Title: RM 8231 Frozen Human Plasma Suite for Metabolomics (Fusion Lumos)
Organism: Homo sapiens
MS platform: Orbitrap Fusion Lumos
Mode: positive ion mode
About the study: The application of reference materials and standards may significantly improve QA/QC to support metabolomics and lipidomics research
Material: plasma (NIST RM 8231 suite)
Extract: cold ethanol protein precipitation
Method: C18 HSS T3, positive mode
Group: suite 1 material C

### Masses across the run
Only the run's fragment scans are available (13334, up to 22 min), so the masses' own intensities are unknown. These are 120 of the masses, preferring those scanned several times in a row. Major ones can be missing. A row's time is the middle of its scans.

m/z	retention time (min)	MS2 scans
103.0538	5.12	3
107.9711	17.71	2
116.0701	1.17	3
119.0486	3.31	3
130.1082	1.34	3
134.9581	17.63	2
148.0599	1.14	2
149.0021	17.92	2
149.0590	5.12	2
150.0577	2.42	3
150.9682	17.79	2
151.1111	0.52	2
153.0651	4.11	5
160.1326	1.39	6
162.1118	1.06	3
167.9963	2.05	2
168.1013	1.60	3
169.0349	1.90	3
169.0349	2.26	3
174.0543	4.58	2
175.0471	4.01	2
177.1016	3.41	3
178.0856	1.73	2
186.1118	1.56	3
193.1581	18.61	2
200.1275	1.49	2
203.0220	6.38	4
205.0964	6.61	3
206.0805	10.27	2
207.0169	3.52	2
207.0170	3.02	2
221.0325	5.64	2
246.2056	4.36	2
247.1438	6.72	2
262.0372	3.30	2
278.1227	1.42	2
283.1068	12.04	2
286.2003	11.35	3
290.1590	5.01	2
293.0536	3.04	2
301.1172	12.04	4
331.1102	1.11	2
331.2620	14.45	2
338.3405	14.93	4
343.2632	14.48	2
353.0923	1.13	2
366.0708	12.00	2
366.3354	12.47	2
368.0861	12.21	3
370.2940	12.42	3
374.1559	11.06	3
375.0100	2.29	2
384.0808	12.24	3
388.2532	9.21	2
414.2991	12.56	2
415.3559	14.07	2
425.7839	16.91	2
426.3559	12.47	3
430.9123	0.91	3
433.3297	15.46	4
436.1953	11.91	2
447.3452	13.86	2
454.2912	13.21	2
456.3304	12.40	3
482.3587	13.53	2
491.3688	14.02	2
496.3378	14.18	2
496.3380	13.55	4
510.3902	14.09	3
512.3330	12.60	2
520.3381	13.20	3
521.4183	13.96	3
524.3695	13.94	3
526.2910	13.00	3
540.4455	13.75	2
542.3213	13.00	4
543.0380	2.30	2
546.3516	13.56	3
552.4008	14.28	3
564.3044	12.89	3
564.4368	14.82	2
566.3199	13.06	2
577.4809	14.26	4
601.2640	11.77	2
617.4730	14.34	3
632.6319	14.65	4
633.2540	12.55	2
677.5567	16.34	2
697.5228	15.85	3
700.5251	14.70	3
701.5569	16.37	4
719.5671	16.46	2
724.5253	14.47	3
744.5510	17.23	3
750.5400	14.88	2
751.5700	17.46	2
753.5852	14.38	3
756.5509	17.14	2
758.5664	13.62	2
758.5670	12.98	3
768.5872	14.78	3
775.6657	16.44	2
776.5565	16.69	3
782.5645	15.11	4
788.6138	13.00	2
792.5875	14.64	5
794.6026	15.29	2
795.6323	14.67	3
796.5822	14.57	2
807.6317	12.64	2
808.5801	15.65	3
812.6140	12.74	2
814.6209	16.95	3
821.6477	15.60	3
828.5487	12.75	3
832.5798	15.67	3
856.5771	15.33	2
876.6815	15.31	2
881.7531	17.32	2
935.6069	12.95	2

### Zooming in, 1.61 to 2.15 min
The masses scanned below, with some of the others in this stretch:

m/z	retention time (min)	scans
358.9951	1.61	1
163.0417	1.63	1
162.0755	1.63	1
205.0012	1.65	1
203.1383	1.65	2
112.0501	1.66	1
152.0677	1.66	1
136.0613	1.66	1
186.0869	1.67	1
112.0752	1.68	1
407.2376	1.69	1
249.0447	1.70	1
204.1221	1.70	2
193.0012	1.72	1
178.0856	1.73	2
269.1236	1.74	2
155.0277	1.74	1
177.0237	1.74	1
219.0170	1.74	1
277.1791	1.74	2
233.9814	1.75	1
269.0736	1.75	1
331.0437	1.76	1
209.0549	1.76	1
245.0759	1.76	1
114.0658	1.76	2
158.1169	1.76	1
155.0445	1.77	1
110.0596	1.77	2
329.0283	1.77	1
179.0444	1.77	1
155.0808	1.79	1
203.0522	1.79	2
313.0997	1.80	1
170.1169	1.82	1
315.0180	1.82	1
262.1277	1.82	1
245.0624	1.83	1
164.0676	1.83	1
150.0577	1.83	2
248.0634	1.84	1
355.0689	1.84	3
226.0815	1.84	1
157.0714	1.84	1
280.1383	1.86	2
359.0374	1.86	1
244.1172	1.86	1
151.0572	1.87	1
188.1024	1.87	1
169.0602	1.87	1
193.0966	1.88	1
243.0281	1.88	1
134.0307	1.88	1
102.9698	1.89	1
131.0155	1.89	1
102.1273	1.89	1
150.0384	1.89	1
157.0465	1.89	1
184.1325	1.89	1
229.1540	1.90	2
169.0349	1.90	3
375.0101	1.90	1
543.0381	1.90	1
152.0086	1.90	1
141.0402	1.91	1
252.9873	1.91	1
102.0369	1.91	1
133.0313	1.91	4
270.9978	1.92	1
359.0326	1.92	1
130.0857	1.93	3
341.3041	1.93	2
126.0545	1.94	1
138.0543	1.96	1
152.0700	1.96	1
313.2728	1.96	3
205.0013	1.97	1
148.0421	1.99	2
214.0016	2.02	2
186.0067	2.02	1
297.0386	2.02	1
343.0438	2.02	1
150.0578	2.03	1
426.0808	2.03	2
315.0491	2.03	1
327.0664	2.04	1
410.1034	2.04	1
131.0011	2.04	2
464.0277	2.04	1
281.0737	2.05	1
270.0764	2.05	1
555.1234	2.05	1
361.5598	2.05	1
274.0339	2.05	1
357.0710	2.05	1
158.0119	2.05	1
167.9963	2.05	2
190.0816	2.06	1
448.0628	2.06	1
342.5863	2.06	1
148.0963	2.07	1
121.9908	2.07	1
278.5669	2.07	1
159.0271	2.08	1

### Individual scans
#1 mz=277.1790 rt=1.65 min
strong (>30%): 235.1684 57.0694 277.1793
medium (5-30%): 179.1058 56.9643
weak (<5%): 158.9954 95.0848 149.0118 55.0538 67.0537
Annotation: Ion C17H25O3+, likely [M+H]+ of C17H24O3; structure open.
Assigned peaks:
- 57.0694 = C4H9+
- 95.0848 = C7H11+
- 179.1058 = C11H15O2+ (C6H10O lost)
- 235.1684 = C15H23O2+ (C2H2O lost)
- 277.1793 = precursor
Structure candidates for C17H24O3 [M+H]+, most likely first:
- (2,6-ditert-butyl-4-formylphenyl) acetate, CC(=O)Oc1c(C(C)(C)C)cc(C=O)cc1C(C)(C)C, p=0.29
- (2,4-ditert-butyl-6-formylphenyl) acetate, CC(=O)Oc1c(C=O)cc(C(C)(C)C)cc1C(C)(C)C, p=0.05
- (3,6-ditert-butyl-2-formylphenyl) acetate, CC(=O)Oc1c(C(C)(C)C)ccc(C(C)(C)C)c1C=O, p=0.03
- CC(=O)OC=C1C=C(C(C)(C)C)C(=O)C(C(C)(C)C)=C1, p=0.03
- none of these, p=0.60

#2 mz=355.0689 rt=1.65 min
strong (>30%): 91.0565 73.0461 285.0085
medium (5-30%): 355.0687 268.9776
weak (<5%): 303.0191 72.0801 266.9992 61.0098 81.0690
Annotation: Reads as siloxane background ion.

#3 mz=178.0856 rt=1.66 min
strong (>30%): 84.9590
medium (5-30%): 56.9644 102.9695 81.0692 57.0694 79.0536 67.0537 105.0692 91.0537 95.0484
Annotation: Ion formula C10H12NO2+; adduct and structure open. A better scan would help confirm this. Much of the strong signal is not assigned to this ion.

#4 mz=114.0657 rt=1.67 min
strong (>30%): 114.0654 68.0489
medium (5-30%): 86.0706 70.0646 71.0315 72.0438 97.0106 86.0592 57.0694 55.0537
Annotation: Ion C4H8N3O+, likely [M+H]+ of C4H7N3O; structure open.

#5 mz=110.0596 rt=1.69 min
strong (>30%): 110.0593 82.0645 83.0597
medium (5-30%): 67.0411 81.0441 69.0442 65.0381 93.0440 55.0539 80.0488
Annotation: Ion C6H8NO+, likely [M+H]+ of C6H7NO; structure open.
Assigned peaks:
- 55.0539 = C4H7+ (C2HNO lost)
- 65.0381 = C5H5+ (CH3NO lost)
- 80.0488 = C5H6N+ (CH2O lost)
- 82.0645 = C5H8N+ (CO lost)
- 110.0593 = precursor

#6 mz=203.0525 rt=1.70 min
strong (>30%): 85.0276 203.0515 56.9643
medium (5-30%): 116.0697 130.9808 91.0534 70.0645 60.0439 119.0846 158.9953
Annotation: By mass alone: 91.0534 C7H7+, 85.0276 C4H5O2+, 60.0439 C2H6NO+.

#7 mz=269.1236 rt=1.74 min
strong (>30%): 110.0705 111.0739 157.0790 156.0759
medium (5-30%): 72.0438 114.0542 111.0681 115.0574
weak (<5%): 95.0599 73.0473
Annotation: Tentatively N-Acetyl-L-carnosine, CC(=O)NCCC(=O)NC(Cc1cnc[nH]1)C(=O)O or a related isomer (C11H16N4O4, [M+H]+).
Assigned peaks:
- 72.0438 = C3H6NO+
- 95.0599 = C5H7N2+
- 110.0705 = C5H8N3+
- 114.0542 = C5H8NO2+
- 156.0759 = C6H10N3O2+
Structure candidates for C11H16N4O4 [M+H]+, most likely first:
- N-Acetyl-L-carnosine, CC(=O)NCCC(=O)NC(Cc1cnc[nH]1)C(=O)O, p=0.49
- none of these, p=0.51

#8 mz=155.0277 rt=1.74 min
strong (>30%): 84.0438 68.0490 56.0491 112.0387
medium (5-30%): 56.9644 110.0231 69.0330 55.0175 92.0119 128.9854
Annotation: By mass alone: 69.0330 C4H5O+, 68.0490 C4H6N+, 56.0491 C3H6N+, 55.0175 C3H3O+.

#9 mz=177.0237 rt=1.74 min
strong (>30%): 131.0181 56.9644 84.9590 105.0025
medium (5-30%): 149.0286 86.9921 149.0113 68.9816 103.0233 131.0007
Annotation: Precursor loses CO to 149.0286, CH2O2 to 131.0181, C2H2O3 to 103.0233.

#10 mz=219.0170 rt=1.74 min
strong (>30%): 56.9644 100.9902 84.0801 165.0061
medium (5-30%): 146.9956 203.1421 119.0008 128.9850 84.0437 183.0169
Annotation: Precursor loses C6H10O5 to 56.9644. By mass alone: 84.0437 C4H6NO+. Commonly read as 84.0437 (glutamate or glutamine fragment), though other structures fit.

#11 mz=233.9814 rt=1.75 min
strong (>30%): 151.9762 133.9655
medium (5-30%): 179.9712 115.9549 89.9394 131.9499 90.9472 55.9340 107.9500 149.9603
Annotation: Reads as inorganic or metal-containing ion.

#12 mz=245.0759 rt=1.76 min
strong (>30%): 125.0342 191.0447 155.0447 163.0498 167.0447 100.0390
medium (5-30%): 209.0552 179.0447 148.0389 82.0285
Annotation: [M+H]+ of C9H12N2O6, probably Pseudouridine, O=c1[nH]cc(C2OC(CO)C(O)C2O)c(=O)[nH]1.
Assigned peaks:
- 82.0285 = C4H4NO+
- 100.0390 = C4H6NO2+
- 125.0342 = C5H5N2O2+
- 148.0389 = C8H6NO2+
- 155.0447 = C6H7N2O3+ (C3H6O3 lost)
- 163.0498 = C8H7N2O2+
- 167.0447 = C7H7N2O3+ (C2H6O3 lost)
- 179.0447 = C8H7N2O3+
- 191.0447 = C9H7N2O3+ (3 H2O lost)
- 209.0552 = C9H9N2O4+ (2 H2O lost)
Structure candidates for C9H12N2O6 [M+H]+, most likely first:
- Pseudouridine, O=c1[nH]cc(C2OC(CO)C(O)C2O)c(=O)[nH]1, p=0.86
- none of these, p=0.14

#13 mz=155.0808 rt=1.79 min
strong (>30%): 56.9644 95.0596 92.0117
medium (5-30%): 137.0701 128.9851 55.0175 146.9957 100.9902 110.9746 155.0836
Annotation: Ion C7H11N2O2+, likely [M+H]+ of C7H10N2O2; structure open.
Assigned peaks:
- 55.0175 = C3H3O+
- 95.0596 = C5H7N2+ (C2H4O2 lost)
- 137.0701 = C7H9N2O+ (H2O lost)

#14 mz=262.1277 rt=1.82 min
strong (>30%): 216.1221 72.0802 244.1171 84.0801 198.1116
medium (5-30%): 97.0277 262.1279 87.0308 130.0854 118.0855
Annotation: Ion formula C11H20NO6+; adduct and structure open. Likely class: Carboxylic acids and derivatives.
Assigned peaks:
- 72.0802 = C4H10N+
- 84.0801 = C5H10N+
- 97.0277 = C5H5O2+
- 118.0855 = C5H12NO2+
- 130.0854 = C6H12NO2+
- 198.1116 = C10H16NO3+ (CH2O2 + H2O lost)
- 216.1221 = C10H18NO4+ (CH2O2 lost)
- 244.1171 = C11H18NO5+ (H2O lost)
- 262.1279 = precursor

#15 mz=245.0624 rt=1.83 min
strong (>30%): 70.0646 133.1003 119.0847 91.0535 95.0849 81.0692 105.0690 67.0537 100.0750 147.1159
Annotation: By mass alone: 119.0847 C9H11+, 105.0690 C8H9+, 91.0535 C7H7+, 81.0692 C6H9+, 70.0646 C4H8N+, 67.0537 C5H7+. Commonly read as 91.0535 (benzyl or tropylium), 70.0646 (proline immonium), though other structures fit.

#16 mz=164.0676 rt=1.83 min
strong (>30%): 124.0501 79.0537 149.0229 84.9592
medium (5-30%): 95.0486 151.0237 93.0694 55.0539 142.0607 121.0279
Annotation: Ion formula C7H11NNaO2+; adduct and structure open. Another ion of the same compound would help confirm this.
Assigned peaks:
- 55.0539 = C4H7+
- 79.0537 = C6H7+ (CH4NNaO2 lost)
- 93.0694 = C7H9+ (H2NNaO2 lost)
- 95.0486 = C6H7O+ (CH4NNaO lost)
- 124.0501 = C7H8O2+•

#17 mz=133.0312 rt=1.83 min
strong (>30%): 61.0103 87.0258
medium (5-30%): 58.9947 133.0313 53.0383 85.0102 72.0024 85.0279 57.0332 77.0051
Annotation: Ion formula C5H9O2S+; adduct and structure open. Likely class: Lactones.
Assigned peaks:
- 53.0383 = C4H5+ (CH4O2S lost)
- 57.0332 = C3H5O+ (C2H4OS lost)
- 58.9947 = C2H3S+ (C3H6O2 lost)
- 61.0103 = C2H5S+ (C3H4O2 lost)
- 77.0051 = C2H5OS+ (C3H4O lost)
- 85.0102 = C4H5S+ (CH4O2 lost)
- 85.0279 = C4H5O2+ (CH4S lost)
- 87.0258 = C4H7S+ (CH2O2 lost)
- 133.0313 = precursor

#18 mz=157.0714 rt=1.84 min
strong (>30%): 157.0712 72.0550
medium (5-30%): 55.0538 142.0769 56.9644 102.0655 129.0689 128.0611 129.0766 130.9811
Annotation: Ion formula C5H9N4O2+; adduct and structure open. May be an in-source fragment.
Assigned peaks:
- 102.0655 = C3H8N3O+ (C2HNO lost)
- 129.0766 = C4H9N4O+ (CO lost)
- 157.0712 = precursor

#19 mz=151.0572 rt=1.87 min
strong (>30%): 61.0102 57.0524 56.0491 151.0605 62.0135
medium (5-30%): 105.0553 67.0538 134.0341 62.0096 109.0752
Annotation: By mass alone: 67.0538 C5H7+, 56.0491 C3H6N+.

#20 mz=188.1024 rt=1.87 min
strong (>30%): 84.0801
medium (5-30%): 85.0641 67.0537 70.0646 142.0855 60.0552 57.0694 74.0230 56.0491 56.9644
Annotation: Ion formula C7H14N3O3+; adduct and structure open.
Assigned peaks:
- 56.0491 = C3H6N+
- 57.0694 = C4H9+
- 67.0537 = C5H7+
- 70.0646 = C4H8N+
- 74.0230 = C2H4NO2+
- 84.0801 = C5H10N+
- 85.0641 = C5H9O+

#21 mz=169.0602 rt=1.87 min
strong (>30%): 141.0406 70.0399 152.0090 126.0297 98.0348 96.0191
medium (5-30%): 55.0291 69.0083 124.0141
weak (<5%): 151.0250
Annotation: Ion C7H9N2O3+, likely [M+H]+ of C7H8N2O3; structure open.
Assigned peaks:
- 55.0291 = C2H3N2+
- 69.0083 = C2HN2O+
- 96.0191 = C5H4O2+•
- 124.0141 = C6H4O3+•
- 126.0297 = C6H6O3+•
- 141.0406 = C6H7NO3+•

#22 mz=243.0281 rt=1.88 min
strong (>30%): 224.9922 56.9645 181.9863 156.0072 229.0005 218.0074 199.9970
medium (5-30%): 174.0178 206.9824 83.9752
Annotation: Not annotated.

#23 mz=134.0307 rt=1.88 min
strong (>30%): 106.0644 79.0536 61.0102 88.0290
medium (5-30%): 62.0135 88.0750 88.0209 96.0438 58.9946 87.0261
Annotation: Unknown.

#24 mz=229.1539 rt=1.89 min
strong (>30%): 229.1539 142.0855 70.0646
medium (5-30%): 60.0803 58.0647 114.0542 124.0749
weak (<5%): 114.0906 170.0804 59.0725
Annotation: [M]+ of C11H21N2O3, probably Tmap, CC(C(=O)N1CCCC1C(=O)[O-])[N+](C)(C)C. Likely class: Carboxylic acids and derivatives.
Assigned peaks:
- 58.0647 = C3H8N+
- 60.0803 = C3H10N+ protonated trimethylamine
- 70.0646 = C4H8N+ pyrrolinium (proline/pyrrolidine immonium)
- 114.0542 = C5H8NO2+
- 114.0906 = C6H12NO+
- 124.0749 = C7H10NO+
- 142.0855 = C7H12NO2+ (C4H9NO lost)
- 170.0804 = C8H12NO3+ (C3H9N lost)
- 229.1539 = precursor
Structure candidates for C11H20N2O3 [M]+, most likely first:
- Tmap, CC(C(=O)N1CCCC1C(=O)[O-])[N+](C)(C)C, p=0.70
- none of these, p=0.30

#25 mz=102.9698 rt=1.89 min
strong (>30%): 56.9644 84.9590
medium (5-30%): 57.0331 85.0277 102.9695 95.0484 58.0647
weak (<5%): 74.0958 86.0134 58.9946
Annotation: Probably not a sample metabolite as such: calcium adduct ion, CaCH3O3+.

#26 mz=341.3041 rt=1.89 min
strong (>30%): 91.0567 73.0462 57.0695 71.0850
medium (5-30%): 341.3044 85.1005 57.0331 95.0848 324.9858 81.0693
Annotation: Ion formula C21H41O3+; adduct and structure open. Much of the strong signal is not assigned to this ion.

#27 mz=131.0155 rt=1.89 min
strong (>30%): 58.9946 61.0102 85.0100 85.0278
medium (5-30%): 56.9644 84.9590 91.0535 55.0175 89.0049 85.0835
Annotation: Ion formula probably C5H7O2S+.
Assigned peaks:
- 55.0175 = C3H3O+ (C2H4OS lost)
- 58.9946 = C2H3S+ (C3H4O2 lost)
- 61.0102 = C2H5S+ (C3H2O2 lost)
- 85.0100 = C4H5S+ (CH2O2 lost)
- 85.0278 = C4H5O2+ (CH2S lost)
- 89.0049 = C3H5OS+ (C2H2O lost)

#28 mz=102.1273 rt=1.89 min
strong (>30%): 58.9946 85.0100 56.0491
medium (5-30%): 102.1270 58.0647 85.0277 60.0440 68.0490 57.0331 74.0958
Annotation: Ion C6H16N+, likely [M+H]+ of C6H15N; structure open. Much of the strong signal is not assigned to this ion.

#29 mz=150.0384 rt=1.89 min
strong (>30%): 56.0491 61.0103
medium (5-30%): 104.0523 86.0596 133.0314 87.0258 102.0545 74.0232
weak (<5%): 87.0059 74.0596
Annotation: By mass alone: 102.0545 C4H8NO2+, 74.0232 C2H4NO2+.

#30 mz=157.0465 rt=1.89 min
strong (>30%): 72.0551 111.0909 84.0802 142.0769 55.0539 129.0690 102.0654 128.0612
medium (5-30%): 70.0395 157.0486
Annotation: By mass alone: 102.0654 C3H8N3O+, 55.0539 C4H7+.

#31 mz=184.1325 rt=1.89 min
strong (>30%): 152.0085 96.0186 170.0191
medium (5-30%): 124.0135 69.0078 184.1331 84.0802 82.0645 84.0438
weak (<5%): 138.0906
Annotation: Ion formula C10H18NO2+; adduct and structure open. A better scan would help confirm this. Much of the strong signal is not assigned to this ion.

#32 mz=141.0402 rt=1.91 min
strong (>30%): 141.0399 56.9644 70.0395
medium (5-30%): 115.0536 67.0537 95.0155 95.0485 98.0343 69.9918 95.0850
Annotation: Ion formula C4H5N4O2+; adduct and structure open. May be an in-source fragment.

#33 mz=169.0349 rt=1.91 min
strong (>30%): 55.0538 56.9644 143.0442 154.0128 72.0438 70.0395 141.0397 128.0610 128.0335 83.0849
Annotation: Ion formula probably C5H5N4O3+. Much of the strong signal is not assigned to this ion.

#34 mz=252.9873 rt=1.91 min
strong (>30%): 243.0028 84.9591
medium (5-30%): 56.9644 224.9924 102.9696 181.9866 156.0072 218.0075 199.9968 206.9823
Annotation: Probably not a sample metabolite as such: calcium adduct ion, CaC6H5N4O5+.

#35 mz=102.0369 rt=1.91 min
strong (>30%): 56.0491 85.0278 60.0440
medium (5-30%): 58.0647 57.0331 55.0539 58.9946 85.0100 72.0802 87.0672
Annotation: Ion formula probably C4H8NS+. May be an in-source fragment.
Assigned peaks:
- 55.0539 = C4H7+ (HNS lost)
- 56.0491 = C3H6N+ (CH2S lost)
- 58.0647 = C3H8N+ (CS lost)
- 58.9946 = C2H3S+ (C2H5N lost)
- 85.0100 = C4H5S+ (NH3 lost)

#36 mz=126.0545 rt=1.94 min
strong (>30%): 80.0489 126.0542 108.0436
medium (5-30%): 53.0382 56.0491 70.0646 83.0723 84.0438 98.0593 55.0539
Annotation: Ion C6H8NO2+, likely [M+H]+ of C6H7NO2; structure open.
Assigned peaks:
- 53.0382 = C4H5+ (C2H3NO2 lost)
- 55.0539 = C4H7+ (C2HNO2 lost)
- 56.0491 = C3H6N+ (C3H2O2 lost)
- 70.0646 = C4H8N+ (C2O2 lost)
- 80.0489 = C5H6N+ (CH2O2 lost)
- 84.0438 = C4H6NO+ (C2H2O lost)
- 98.0593 = C5H8NO+ (CO lost)
- 108.0436 = C6H6NO+ (H2O lost)
- 126.0542 = precursor
Structure candidates for C6H7NO2 [M+H]+, most likely first:
- 4-Aminocatechol, Nc1ccc(O)c(O)c1, p=0.11
- 4-iminocyclohexa-1,5-diene-1,3-diol, N=C1C=CC(O)=CC1O, p=0.04
- 3-aminobenzene-1,2-diol, Nc1cccc(O)c1O, p=0.03
- none of these, p=0.82

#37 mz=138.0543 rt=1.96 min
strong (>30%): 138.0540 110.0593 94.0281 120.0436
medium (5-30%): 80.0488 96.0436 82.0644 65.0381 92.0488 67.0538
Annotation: Ion formula C7H8NO2+; adduct and structure open.
Assigned peaks:
- 65.0381 = C5H5+ (C2H3NO2 lost)
- 67.0538 = C5H7+ (C2HNO2 lost)
- 80.0488 = C5H6N+ (C2H2O2 lost)
- 82.0644 = C5H8N+ (C2O2 lost)
- 92.0488 = C6H6N+ (CH2O2 lost)
- 94.0281 = C5H4NO+ (C2H4O lost)
- 96.0436 = C5H6NO+ (C2H2O lost)
- 110.0593 = C6H8NO+ (CO lost)
- 120.0436 = C7H6NO+ (H2O lost)
- 138.0540 = precursor

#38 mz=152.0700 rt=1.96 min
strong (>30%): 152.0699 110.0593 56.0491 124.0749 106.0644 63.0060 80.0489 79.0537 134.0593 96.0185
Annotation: Ion formula C8H10NO2+; adduct and structure open.
Assigned peaks:
- 56.0491 = C3H6N+ (C5H4O2 lost)
- 79.0537 = C6H7+ (C2H3NO2 lost)
- 80.0489 = C5H6N+ (C3H4O2 lost)
- 106.0644 = C7H8N+ (CH2O2 lost)
- 110.0593 = C6H8NO+ (C2H2O lost)
- 124.0749 = C7H10NO+ (CO lost)
- 134.0593 = C8H8NO+ (H2O lost)
- 152.0699 = precursor

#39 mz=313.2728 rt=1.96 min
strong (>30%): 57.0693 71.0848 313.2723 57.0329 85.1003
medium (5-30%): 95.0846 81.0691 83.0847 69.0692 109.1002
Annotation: Ion formula C19H37O3+; adduct and structure open. Likely class: Glycerolipids.
Assigned peaks:
- 57.0329 = C3H5O+
- 57.0693 = C4H9+
- 69.0692 = C5H9+
- 71.0848 = C5H11+
- 81.0691 = C6H9+
- 83.0847 = C6H11+
- 85.1003 = C6H13+
- 95.0846 = C7H11+
- 109.1002 = C8H13+
- 313.2723 = precursor

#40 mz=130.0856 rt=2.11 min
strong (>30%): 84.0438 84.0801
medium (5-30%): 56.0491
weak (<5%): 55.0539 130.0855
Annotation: Ion C6H12NO2+, likely [M+H]+ of C6H11NO2; structure open. Likely class: Carboxylic acids and derivatives.
Assigned peaks:
- 55.0539 = C4H7+ (C2H5NO2 lost)
- 56.0491 = C3H6N+ (C3H6O2 lost)
- 84.0438 = C4H6NO+ (C2H6O lost)
- 84.0801 = C5H10N+ (CH2O2 lost)
- 130.0855 = precursor
Structure candidates for C6H11NO2 [M+H]+, most likely first:
- Pipecolic acid, O=C(O)C1CCCCN1, p=0.42
- none of these, p=0.58

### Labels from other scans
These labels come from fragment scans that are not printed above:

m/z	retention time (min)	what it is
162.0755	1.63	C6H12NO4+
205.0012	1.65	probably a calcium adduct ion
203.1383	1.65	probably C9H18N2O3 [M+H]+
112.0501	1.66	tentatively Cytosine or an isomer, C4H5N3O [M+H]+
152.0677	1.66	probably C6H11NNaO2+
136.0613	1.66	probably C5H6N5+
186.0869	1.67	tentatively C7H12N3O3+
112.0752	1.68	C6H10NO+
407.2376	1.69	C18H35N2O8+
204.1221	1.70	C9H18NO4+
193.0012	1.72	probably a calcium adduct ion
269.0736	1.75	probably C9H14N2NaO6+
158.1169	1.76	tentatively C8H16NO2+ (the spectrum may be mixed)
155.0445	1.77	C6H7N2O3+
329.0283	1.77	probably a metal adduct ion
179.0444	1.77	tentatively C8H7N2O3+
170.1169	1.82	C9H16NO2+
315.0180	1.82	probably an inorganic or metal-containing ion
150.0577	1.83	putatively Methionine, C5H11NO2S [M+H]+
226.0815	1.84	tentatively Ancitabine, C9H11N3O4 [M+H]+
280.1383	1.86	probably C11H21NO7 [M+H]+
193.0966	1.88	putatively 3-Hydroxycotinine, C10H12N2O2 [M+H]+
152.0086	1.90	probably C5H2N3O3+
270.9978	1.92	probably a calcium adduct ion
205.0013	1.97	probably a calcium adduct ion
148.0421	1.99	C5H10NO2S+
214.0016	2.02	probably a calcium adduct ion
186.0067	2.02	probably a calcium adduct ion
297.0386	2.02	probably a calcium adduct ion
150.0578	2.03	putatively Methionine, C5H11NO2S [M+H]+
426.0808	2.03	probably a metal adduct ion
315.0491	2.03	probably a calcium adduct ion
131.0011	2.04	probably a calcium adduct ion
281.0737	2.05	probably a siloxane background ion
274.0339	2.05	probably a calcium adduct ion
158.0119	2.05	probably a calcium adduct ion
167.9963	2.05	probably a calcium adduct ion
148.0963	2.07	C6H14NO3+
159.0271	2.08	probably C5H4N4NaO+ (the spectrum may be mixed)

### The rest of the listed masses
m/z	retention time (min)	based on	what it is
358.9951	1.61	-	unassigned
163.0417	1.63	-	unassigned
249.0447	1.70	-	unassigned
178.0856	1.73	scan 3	probably C10H12NO2+ (the spectrum may be mixed)
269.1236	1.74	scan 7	tentatively N-Acetyl-L-carnosine or an isomer, C11H16N4O4 [M+H]+
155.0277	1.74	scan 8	unassigned
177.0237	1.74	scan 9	unassigned
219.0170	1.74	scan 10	unassigned
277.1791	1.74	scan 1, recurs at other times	probably C17H24O3 [M+H]+ (perhaps background, or a peak's tail)
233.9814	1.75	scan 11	probably an inorganic or metal-containing ion
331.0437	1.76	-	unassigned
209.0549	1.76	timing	probably [M+H-2H2O]+ of the molecule that gives 245.0759 (likely Pseudouridine)
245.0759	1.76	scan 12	likely Pseudouridine, C9H12N2O6 [M+H]+
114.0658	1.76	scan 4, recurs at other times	probably C4H7N3O [M+H]+ (perhaps background, or a peak's tail)
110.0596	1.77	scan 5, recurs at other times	probably C6H7NO [M+H]+ (perhaps background, or a peak's tail)
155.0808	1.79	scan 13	probably C7H10N2O2 [M+H]+
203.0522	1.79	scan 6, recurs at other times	unassigned (perhaps background, or a peak's tail)
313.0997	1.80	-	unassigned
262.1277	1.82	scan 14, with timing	probably [M+H-H2O]+ of the molecule that gives 280.1383 (C11H21NO7)
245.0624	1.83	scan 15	unassigned
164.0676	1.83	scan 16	probably C7H11NNaO2+
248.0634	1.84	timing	probably [M+Na]+ of the molecule that gives 226.0815 (tentatively Ancitabine)
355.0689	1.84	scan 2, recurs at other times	probably a siloxane background ion (perhaps background, or a peak's tail)
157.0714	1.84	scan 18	C5H9N4O2+
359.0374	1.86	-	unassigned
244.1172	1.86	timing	probably [M+H-2H2O]+ of the molecule that gives 280.1383 (C11H21NO7)
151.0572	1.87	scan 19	unassigned
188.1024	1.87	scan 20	C7H14N3O3+
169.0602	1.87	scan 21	probably C7H8N2O3 [M+H]+
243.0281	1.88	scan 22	unassigned
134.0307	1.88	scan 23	unassigned
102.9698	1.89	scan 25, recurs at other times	probably a calcium adduct ion (perhaps background, or a peak's tail)
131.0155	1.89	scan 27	tentatively C5H7O2S+
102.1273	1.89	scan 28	probably C6H15N [M+H]+ (the spectrum may be mixed)
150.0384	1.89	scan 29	unassigned
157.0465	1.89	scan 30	unassigned
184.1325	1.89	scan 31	probably C10H18NO2+ (the spectrum may be mixed)
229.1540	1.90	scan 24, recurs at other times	likely Tmap, C11H21N2O3 [M]+ (perhaps background, or a peak's tail)
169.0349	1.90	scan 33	tentatively C5H5N4O3+ (the spectrum may be mixed)
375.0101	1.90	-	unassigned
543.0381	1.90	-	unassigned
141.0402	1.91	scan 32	probably C4H5N4O2+
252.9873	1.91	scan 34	probably a calcium adduct ion
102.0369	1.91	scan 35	tentatively C4H8NS+
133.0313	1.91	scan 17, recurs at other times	C5H9O2S+ (perhaps background, or a peak's tail)
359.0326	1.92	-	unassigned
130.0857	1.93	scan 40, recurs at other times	probably C6H11NO2 [M+H]+ (perhaps background, or a peak's tail)
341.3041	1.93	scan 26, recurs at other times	probably C21H41O3+ (the spectrum may be mixed) (perhaps background, or a peak's tail)
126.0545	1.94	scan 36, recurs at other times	probably C6H7NO2 [M+H]+ (perhaps background, or a peak's tail)
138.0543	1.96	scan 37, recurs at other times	C7H8NO2+ (perhaps background, or a peak's tail)
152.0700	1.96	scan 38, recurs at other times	C8H10NO2+ (perhaps background, or a peak's tail)
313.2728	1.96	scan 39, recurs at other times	C19H37O3+ (perhaps background, or a peak's tail)
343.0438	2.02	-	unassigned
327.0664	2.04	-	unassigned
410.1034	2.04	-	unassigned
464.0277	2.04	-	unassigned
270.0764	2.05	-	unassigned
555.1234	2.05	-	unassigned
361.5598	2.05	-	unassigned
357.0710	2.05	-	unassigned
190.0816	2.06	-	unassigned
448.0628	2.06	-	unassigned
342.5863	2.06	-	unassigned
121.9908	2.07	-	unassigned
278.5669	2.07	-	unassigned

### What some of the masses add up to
- At 1.76 min, 2 masses probably come from one molecule, likely Pseudouridine (C9H12N2O6): 245.0759 [M+H]+ and 209.0549 [M+H-2H2O]+.
- At 1.84 min, 2 masses probably come from one molecule, tentatively Ancitabine (C9H11N3O4): 226.0815 [M+H]+ and 248.0634 [M+Na]+.
- At 1.86 min, 3 masses probably come from one molecule, C11H21NO7: 280.1383 [M+H]+, 262.1277 [M+H-H2O]+ and 244.1172 [M+H-2H2O]+.